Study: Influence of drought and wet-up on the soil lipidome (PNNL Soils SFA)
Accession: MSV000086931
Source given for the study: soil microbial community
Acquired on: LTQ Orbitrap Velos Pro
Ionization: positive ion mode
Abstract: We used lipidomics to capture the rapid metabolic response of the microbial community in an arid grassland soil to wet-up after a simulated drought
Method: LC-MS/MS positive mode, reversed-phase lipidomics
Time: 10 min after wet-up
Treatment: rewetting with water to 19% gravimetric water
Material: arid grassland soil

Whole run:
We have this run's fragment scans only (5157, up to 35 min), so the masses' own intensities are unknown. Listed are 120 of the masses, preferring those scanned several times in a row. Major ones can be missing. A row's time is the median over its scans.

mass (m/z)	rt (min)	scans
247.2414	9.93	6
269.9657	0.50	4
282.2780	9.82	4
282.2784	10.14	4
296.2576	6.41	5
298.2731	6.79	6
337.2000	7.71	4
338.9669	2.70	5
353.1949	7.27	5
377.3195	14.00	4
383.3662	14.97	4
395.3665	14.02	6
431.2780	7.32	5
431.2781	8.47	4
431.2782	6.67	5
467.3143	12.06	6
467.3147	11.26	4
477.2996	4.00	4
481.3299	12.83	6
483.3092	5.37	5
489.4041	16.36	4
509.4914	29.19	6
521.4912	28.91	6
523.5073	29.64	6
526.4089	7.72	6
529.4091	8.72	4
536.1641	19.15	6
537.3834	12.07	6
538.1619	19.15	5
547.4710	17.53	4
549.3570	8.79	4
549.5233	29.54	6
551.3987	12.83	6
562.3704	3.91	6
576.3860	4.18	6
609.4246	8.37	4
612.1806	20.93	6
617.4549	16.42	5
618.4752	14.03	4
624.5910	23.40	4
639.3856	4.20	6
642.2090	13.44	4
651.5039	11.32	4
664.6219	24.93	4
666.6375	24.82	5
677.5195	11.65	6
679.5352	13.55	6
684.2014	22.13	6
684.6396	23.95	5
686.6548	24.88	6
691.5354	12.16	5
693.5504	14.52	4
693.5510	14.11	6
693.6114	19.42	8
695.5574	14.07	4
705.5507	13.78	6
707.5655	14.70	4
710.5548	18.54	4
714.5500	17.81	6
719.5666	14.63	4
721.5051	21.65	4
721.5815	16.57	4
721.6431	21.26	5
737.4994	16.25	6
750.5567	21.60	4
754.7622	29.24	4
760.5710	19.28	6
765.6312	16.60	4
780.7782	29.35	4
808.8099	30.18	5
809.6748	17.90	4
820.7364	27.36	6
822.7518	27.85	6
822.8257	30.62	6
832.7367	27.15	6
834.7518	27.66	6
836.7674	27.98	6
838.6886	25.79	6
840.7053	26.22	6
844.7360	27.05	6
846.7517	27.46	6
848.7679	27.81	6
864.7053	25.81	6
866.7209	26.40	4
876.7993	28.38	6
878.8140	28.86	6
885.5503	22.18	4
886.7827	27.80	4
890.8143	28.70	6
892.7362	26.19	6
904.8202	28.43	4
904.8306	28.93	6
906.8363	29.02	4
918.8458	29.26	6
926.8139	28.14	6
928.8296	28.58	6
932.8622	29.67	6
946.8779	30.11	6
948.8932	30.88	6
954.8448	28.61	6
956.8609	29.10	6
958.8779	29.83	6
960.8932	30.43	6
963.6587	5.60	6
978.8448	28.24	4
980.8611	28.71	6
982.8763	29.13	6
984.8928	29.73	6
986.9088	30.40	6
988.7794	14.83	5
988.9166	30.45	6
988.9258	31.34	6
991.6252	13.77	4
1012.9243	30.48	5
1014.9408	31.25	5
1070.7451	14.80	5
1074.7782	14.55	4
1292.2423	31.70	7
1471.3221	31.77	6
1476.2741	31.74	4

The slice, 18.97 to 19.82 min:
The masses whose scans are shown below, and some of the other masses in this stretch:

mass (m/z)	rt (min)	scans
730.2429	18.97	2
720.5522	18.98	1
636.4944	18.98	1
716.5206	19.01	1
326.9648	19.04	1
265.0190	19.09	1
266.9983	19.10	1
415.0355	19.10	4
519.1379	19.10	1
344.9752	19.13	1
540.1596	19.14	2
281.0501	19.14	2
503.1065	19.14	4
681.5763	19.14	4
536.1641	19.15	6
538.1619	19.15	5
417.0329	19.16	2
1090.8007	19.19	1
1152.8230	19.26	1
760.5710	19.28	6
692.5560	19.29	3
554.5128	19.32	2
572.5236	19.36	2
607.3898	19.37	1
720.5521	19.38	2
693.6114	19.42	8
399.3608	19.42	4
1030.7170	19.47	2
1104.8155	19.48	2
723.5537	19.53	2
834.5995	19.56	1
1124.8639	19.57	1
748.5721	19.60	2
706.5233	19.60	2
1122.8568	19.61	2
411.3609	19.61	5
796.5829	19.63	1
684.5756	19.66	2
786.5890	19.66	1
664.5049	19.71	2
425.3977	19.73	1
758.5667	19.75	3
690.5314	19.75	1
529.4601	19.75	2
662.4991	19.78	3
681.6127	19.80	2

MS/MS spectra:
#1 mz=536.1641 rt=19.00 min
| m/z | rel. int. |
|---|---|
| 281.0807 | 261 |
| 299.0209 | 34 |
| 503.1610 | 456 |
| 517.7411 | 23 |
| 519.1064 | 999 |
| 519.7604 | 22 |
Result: Reads as siloxane background ion. A better scan would help confirm this. (p = 0.93)

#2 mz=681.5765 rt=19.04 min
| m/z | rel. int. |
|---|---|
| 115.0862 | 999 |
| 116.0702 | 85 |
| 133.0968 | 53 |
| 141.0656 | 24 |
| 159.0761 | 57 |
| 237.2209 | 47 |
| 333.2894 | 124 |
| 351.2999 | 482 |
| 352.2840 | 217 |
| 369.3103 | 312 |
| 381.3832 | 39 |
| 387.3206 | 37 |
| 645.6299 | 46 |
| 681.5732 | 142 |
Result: Tentatively CCCCCCCCCCCCCC(CC(=O)NC(CCCN)C(=O)O)OC(=O)CC(O)CCCCCCCC1CC1CCCCCC or a related isomer (C40H76N2O6, [M+H]+). (p = 0.52). Class: Carboxylic acids and derivatives.
Assigned peaks:
  115.0862 = C5H11N2O+
  116.0702 = C5H10NO2+
  133.0968 = C5H13N2O2+
  159.0761 = C6H11N2O3+
  237.2209 = C16H29O+
  333.2894 = C21H37N2O+
  351.2999 = C21H39N2O2+
  352.2840 = C21H38NO3+
  369.3103 = C21H41N2O3+
  681.5732 = C40H77N2O6+ precursor

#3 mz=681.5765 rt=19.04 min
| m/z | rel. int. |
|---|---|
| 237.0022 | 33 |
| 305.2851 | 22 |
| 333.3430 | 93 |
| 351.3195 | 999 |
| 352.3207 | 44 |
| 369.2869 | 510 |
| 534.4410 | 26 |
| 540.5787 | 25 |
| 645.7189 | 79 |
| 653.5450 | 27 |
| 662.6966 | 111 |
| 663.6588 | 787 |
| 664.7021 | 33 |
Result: Ion formula C40H77N2O6+; adduct and structure open. A better scan would help confirm this. Much of the strong signal is not assigned to this ion.

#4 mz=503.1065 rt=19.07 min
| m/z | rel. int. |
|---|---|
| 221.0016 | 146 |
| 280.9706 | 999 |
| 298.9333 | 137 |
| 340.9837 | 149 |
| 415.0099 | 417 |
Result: Reads as siloxane background ion. A better scan would help confirm this. (p = 0.93)

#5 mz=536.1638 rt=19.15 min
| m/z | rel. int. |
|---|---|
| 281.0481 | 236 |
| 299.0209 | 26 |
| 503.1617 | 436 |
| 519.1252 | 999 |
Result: Reads as siloxane background ion. A better scan would help confirm this. (p = 0.93)

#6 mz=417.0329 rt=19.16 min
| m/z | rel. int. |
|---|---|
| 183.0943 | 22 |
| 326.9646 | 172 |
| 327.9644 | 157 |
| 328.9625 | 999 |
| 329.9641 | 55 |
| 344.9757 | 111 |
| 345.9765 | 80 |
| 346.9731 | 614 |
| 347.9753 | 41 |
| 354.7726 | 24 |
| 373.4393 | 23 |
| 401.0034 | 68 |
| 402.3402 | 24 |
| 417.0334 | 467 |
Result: Reads as inorganic or metal-containing ion. (p = 0.80)

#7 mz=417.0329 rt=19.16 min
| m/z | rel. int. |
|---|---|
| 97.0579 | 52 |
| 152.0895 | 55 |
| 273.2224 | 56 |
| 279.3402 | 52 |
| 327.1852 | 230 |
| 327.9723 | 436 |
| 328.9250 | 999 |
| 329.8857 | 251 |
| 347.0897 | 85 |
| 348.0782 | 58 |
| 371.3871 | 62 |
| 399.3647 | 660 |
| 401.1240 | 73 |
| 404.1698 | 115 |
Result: Reads as inorganic or metal-containing ion. A better scan would help confirm this. (p = 0.78)

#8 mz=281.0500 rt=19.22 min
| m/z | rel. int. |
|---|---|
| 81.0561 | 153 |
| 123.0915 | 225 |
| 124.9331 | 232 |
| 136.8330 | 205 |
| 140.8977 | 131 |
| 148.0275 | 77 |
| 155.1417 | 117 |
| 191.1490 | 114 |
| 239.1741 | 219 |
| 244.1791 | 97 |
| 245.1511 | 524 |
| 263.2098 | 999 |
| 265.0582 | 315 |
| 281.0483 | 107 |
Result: No confident formula. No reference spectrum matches.

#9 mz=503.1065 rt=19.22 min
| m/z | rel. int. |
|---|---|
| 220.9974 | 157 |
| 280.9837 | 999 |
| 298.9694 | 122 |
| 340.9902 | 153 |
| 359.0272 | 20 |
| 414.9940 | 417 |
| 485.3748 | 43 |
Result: Reads as siloxane background ion. A better scan would help confirm this. (p = 0.93)

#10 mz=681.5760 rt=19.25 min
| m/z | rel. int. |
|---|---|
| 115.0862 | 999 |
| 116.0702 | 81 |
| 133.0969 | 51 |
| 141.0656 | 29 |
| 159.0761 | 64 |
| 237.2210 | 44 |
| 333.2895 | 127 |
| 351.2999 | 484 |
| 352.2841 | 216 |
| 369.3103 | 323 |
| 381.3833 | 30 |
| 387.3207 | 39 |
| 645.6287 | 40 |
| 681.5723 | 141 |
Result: Tentatively CCCCCCCCCCCCCC(CC(=O)NC(CCCN)C(=O)O)OC(=O)CC(O)CCCCCCCC1CC1CCCCCC or a related isomer (C40H76N2O6, [M+H]+). (p = 0.52). Class: Carboxylic acids and derivatives.
Assigned peaks:
  115.0862 = C5H11N2O+
  116.0702 = C5H10NO2+
  133.0969 = C5H13N2O2+
  159.0761 = C6H11N2O3+
  237.2210 = C16H29O+
  333.2895 = C21H37N2O+
  351.2999 = C21H39N2O2+
  352.2841 = C21H38NO3+
  369.3103 = C21H41N2O3+
  681.5723 = C40H77N2O6+ precursor

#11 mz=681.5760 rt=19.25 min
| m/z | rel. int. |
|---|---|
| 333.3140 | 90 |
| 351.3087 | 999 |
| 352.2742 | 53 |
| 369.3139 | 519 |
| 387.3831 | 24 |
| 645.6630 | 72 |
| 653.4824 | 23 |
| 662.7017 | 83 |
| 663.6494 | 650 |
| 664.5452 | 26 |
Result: Ion formula C40H77N2O6+; adduct and structure open. A better scan would help confirm this. Much of the strong signal is not assigned to this ion.

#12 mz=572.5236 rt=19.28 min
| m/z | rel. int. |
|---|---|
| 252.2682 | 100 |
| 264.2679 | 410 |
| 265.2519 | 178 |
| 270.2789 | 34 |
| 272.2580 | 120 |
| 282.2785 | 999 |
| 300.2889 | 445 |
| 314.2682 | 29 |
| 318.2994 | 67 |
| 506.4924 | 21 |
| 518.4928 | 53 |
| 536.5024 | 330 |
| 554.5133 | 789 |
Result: Tentatively the lipid Cer 34:0;O4 (C34H69NO5, [M+H]+). (p = 0.56).
Assigned peaks:
  252.2682 = C17H34N+
  264.2679 = C18H34N+
  265.2519 = C18H33O+
  272.2580 = C16H34NO2+
  282.2785 = C18H36NO+
  300.2889 = C18H38NO2+
  318.2994 = C18H40NO3+
  518.4928 = C34H64NO2+
  536.5024 = C34H66NO3+
  554.5133 = C34H68NO4+

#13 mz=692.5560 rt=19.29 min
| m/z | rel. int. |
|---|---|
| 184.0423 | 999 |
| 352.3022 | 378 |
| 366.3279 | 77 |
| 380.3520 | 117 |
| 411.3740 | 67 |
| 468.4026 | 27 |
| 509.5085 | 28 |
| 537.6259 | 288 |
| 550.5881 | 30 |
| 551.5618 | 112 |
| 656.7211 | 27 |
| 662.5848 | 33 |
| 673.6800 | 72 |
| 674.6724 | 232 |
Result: Tentatively the lipid PE O-33:0 (C38H78NO7P, [M+H]+). A better scan would help confirm this. (p = 0.67).
Assigned peaks:
  380.3520 = C24H46NO2+

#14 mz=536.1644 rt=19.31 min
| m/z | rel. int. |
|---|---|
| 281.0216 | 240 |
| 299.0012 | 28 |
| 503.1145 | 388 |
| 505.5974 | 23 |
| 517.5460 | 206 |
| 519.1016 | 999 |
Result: Reads as siloxane background ion. A better scan would help confirm this. (p = 0.93)

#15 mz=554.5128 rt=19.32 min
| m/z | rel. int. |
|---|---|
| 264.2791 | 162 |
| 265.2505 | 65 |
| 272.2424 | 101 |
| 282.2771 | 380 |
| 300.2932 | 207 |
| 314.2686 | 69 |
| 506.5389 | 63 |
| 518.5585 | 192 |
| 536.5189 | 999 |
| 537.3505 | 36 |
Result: Appears at about the same time as scan 12, and together they fit one molecule, C34H69NO5, as [M+H]+ there and [M+H-H2O]+ here. That would make the ion C34H68NO4+.

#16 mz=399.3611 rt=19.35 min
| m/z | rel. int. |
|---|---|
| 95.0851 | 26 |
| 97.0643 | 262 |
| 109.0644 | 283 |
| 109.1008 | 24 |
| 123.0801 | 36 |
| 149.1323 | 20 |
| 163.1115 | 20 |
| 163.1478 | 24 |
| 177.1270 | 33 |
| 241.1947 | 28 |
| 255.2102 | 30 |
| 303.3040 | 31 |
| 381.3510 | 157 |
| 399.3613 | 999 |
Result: [M+H]+ of C28H46O; best candidate, uncertain: campest-4-en-3-one, CC(C)C(C)CCC(C)C1CCC2C3CCC4=CC(=O)CCC4(C)C3CCC12C. (p = 0.67). Class: Steroids and steroid derivatives.
Assigned peaks:
  95.0851 = C7H11+
  97.0643 = C6H9O+
  109.0644 = C7H9O+
  109.1008 = C8H13+
  123.0801 = C8H11O+
  149.1323 = C11H17+
  163.1115 = C11H15O+
  163.1478 = C12H19+
  177.1270 = C12H17O+
  241.1947 = C18H25+
  255.2102 = C19H27+
  303.3040 = C22H39+
  381.3510 = C28H45+
  399.3613 = C28H47O+ precursor
Structure candidates for C28H46O [M+H]+, most likely first:
  campest-4-en-3-one, CC(C)C(C)CCC(C)C1CCC2C3CCC4=CC(=O)CCC4(C)C3CCC12C, p=0.67
  CCC(C)CCCC(C)C1CCC2C3CCC4=CC(=O)CCC4(C)C3CCC12C, p=0.03
  none of these, p=0.30

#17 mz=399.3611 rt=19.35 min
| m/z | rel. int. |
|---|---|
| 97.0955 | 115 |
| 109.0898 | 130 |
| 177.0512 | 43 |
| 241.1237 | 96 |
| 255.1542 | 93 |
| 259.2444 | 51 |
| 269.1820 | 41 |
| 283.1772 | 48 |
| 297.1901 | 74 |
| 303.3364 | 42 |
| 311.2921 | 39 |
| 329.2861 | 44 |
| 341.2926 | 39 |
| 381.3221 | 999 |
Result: Ion formula C28H47O+; adduct and structure open. A better scan would help confirm this. Much of the strong signal is not assigned to this ion.

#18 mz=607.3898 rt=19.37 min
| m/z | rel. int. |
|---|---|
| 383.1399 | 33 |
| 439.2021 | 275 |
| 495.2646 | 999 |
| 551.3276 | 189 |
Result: C38H56O4P+; most likely C38H55O4P as [M+H]+. No structure assigned. (p = 0.88). Class: Organic phosphoric acids and derivatives.
Assigned peaks:
  439.2021 = C26H32O4P+
  495.2646 = C30H40O4P+
  551.3276 = C34H48O4P+
Structure candidates for C38H55O4P [M+H]+, most likely first:
  CC(C)(C)c1ccc(OP(=O)(Oc2ccc(C(C)(C)C)cc2C(C)(C)C)Oc2ccc(C(C)(C)C)cc2C(C)(C)C)cc1 (in silico), p=0.16
  (2-tert-butylphenyl) bis(2,4-ditert-butylphenyl) phosphate, CC(C)(C)c1ccc(OP(=O)(Oc2ccccc2C(C)(C)C)Oc2ccc(C(C)(C)C)cc2C(C)(C)C)c(C(C)(C)C)c1, p=0.04
  none of these, p=0.80

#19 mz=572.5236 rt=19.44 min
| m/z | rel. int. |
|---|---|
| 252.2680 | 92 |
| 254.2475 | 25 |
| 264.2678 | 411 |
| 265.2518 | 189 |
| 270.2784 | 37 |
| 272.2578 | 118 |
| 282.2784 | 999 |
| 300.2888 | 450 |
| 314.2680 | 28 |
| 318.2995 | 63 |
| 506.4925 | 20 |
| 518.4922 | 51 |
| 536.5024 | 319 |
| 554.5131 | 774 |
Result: Tentatively the lipid Cer 34:0;O4 (C34H69NO5, [M+H]+). (p = 0.56).
Assigned peaks:
  252.2680 = C17H34N+
  264.2678 = C18H34N+
  265.2518 = C18H33O+
  272.2578 = C16H34NO2+
  282.2784 = C18H36NO+
  300.2888 = C18H38NO2+
  318.2995 = C18H40NO3+
  518.4922 = C34H64NO2+
  536.5024 = C34H66NO3+
  554.5131 = C34H68NO4+

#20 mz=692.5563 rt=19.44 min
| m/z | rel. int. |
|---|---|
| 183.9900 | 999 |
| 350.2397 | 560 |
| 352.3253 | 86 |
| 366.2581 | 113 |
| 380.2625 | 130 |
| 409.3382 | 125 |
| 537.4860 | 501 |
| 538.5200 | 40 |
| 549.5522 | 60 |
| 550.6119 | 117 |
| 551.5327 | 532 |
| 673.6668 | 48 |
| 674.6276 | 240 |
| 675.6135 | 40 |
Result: Best ion formula, uncertain: C38H79NO7P+.

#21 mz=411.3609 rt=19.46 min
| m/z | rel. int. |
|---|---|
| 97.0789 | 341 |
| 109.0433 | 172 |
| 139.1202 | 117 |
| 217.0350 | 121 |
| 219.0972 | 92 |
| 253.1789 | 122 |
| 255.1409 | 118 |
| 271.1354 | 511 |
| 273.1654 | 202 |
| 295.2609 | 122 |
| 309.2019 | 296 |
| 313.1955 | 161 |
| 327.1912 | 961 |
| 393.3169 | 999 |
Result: Ion formula C29H47O+; adduct and structure open. A better scan would help confirm this. Much of the strong signal is not assigned to this ion.

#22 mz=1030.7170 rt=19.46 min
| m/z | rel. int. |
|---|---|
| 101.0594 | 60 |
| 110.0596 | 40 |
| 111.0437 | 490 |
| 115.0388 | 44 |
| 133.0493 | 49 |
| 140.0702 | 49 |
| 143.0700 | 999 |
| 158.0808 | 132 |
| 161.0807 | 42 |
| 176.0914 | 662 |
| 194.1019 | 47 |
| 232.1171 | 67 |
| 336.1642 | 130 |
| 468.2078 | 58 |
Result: Low-mass fragments fit 158.0808 C7H12NO3+, 143.0700 C7H11O3+. No confident formula. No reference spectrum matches.

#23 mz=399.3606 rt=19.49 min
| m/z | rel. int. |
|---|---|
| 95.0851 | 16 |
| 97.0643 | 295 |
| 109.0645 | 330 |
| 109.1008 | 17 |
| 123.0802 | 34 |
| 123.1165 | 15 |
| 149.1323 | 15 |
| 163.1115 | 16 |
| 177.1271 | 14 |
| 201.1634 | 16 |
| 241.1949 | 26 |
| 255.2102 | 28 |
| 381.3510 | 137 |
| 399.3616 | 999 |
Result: [M+H]+ of C28H46O; best candidate, uncertain: campest-4-en-3-one, CC(C)C(C)CCC(C)C1CCC2C3CCC4=CC(=O)CCC4(C)C3CCC12C. (p = 0.68). Class: Steroids and steroid derivatives.
Assigned peaks:
  95.0851 = C7H11+
  97.0643 = C6H9O+
  109.0645 = C7H9O+
  109.1008 = C8H13+
  123.0802 = C8H11O+
  123.1165 = C9H15+
  149.1323 = C11H17+
  163.1115 = C11H15O+
  177.1271 = C12H17O+
  201.1634 = C15H21+
  241.1949 = C18H25+
  255.2102 = C19H27+
  381.3510 = C28H45+
  399.3616 = C28H47O+ precursor
Structure candidates for C28H46O [M+H]+, most likely first:
  campest-4-en-3-one, CC(C)C(C)CCC(C)C1CCC2C3CCC4=CC(=O)CCC4(C)C3CCC12C, p=0.68
  CCC(C)CCCC(C)C1CCC2C3CCC4=CC(=O)CCC4(C)C3CCC12C, p=0.03
  none of these, p=0.29

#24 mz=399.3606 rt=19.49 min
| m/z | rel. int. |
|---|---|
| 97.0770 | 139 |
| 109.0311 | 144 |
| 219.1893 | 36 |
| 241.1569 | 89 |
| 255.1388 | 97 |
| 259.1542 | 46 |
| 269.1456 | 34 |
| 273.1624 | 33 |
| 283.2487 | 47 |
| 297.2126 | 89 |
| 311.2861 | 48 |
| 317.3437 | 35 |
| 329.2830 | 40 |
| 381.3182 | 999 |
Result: Ion formula C28H47O+; adduct and structure open. A better scan would help confirm this. Much of the strong signal is not assigned to this ion.

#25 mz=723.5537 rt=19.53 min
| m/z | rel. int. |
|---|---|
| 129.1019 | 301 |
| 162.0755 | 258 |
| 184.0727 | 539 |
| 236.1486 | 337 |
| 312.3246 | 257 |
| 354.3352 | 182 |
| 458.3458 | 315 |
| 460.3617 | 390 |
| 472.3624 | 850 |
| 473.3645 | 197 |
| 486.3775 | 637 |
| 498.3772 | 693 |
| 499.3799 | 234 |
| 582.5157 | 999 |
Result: Low-mass fragments fit 129.1019 C6H13N2O+. No confident formula. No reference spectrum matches.

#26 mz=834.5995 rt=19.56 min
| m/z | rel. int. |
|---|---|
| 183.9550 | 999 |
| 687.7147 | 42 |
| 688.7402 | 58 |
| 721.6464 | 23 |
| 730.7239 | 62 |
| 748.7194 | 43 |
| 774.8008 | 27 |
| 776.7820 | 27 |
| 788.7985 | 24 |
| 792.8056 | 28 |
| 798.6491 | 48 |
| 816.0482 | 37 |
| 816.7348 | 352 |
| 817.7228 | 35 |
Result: Best ion formula, uncertain: C48H85NO8P+. (p = 0.58)

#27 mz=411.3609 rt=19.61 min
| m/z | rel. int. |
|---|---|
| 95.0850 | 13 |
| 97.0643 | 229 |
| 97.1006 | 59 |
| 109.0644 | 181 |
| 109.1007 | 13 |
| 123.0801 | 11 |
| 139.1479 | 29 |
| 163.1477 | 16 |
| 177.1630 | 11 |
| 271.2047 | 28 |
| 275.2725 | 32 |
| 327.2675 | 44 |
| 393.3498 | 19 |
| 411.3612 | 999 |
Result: C29H47O+; most likely C29H46O as [M+H]+. No structure assigned. (p = 0.98). Class: Steroids and steroid derivatives.
Assigned peaks:
  95.0850 = C7H11+
  97.0643 = C6H9O+
  97.1006 = C7H13+
  109.0644 = C7H9O+
  109.1007 = C8H13+
  123.0801 = C8H11O+
  139.1479 = C10H19+
  163.1477 = C12H19+
  177.1630 = C13H21+
  271.2047 = C19H27O+
  275.2725 = C20H35+
  327.2675 = C23H35O+
  393.3498 = C29H45+
  411.3612 = C29H47O+ precursor
Structure candidates for C29H46O [M+H]+, most likely first:
  Stigmasta-4,22-dien-3-one, CCC(C=CC(C)C1CCC2C3CCC4=CC(=O)CCC4(C)C3CCC12C)C(C)C, p=0.43
  C=C(C)C(C)(C)CCC(C)C1CCC2C3CCC4=CC(=O)CCC4(C)C3CCC12C, p=0.04
  CCC(=CCC(C)C)C(C)C1CCC2C3CCC4=CC(=O)CCC4(C)C3CCC12C, p=0.03
  none of these, p=0.50

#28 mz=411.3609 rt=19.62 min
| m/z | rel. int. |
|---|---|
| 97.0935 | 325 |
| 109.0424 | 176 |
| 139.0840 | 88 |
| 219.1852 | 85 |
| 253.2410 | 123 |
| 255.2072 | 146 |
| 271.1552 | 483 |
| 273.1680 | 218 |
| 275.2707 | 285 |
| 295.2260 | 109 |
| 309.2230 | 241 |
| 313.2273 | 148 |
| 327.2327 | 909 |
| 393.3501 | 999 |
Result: C29H47O+; most likely C29H46O as [M+H]+. No structure assigned. Much of the strong signal is not assigned to this ion.

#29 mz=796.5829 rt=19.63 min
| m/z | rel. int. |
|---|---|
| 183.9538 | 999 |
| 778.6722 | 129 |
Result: Best ion formula, uncertain: C45H83NO8P+.

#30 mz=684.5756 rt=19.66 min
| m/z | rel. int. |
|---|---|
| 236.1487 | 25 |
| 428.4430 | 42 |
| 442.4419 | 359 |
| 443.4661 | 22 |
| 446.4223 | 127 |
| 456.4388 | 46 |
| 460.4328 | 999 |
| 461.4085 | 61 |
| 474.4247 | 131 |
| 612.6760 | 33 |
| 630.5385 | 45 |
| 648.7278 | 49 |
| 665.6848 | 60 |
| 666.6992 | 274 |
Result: C40H78NO7+; most likely C40H77NO7 as [M+H]+. No structure assigned. (p = 0.93). Class: Glycerolipids. A better scan would help confirm this.
Assigned peaks:
  428.4430 = C27H58NO2+
  456.4388 = C28H58NO3+
  460.4328 = C27H58NO4+

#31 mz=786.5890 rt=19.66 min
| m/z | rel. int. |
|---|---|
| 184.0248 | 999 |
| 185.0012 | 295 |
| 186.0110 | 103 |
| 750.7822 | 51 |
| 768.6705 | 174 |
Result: Best ion formula, uncertain: C44H83NO8P+. What was isolated is the M+2 isotope of that ion.

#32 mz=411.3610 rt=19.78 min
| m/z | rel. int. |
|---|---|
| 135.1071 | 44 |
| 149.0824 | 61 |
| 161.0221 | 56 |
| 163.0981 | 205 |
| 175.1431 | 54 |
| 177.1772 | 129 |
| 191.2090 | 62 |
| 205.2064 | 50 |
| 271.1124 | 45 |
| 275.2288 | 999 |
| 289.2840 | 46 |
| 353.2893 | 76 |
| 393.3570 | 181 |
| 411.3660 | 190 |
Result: Best ion formula, uncertain: C29H47O+. A better scan would help confirm this. Much of the strong signal is not assigned to this ion.

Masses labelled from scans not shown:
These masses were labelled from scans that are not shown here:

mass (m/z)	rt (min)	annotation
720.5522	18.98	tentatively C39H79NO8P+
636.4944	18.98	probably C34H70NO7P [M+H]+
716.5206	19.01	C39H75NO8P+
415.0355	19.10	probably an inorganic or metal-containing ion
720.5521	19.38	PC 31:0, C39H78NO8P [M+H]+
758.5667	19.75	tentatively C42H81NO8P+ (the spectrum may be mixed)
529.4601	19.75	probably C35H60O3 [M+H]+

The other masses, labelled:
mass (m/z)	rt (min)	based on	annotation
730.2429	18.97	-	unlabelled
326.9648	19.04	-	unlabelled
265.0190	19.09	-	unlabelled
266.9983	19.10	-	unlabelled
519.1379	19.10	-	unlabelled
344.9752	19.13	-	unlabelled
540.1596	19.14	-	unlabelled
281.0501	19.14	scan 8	unlabelled
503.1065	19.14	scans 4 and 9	probably a siloxane background ion
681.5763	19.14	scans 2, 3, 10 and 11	tentatively CCCCCCCCCCCCCC(CC(=O)NC(CCCN)C(=O)O)OC(=O)CC(O)CCCCCCCC1CC1CCCCCC or an isomer, C40H76N2O6 [M+H]+
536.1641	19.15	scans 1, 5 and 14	probably a siloxane background ion
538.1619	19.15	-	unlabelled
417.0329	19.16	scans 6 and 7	probably an inorganic or metal-containing ion
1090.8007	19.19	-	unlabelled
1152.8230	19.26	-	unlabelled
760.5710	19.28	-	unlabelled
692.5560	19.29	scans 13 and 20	tentatively PE O-33:0, C38H78NO7P [M+H]+
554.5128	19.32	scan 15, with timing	probably [M+H-H2O]+ of the molecule that gives 572.5236 (tentatively Cer 34:0;O4)
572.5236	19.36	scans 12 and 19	tentatively Cer 34:0;O4, C34H69NO5 [M+H]+
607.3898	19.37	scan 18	probably C38H55O4P [M+H]+
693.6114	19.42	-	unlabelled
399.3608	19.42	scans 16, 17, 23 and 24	tentatively campest-4-en-3-one, C28H46O [M+H]+
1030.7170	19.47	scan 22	unlabelled
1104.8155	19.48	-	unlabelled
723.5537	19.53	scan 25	unlabelled
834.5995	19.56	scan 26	tentatively C48H85NO8P+
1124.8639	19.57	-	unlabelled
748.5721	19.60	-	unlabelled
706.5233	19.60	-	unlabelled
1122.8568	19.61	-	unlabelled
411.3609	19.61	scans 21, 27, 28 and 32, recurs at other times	probably C29H46O [M+H]+ (perhaps background, or a peak's tail)
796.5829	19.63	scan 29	tentatively C45H83NO8P+
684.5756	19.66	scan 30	probably C40H77NO7 [M+H]+
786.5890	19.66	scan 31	perhaps an isotope peak of C44H83NO8P+
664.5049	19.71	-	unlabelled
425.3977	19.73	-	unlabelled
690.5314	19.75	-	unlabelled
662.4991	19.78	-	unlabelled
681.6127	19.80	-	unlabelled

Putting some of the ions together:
- At 19.36 min, 2 masses probably come from one molecule, tentatively Cer 34:0;O4 (C34H69NO5): 572.5236 [M+H]+ and 554.5128 [M+H-H2O]+.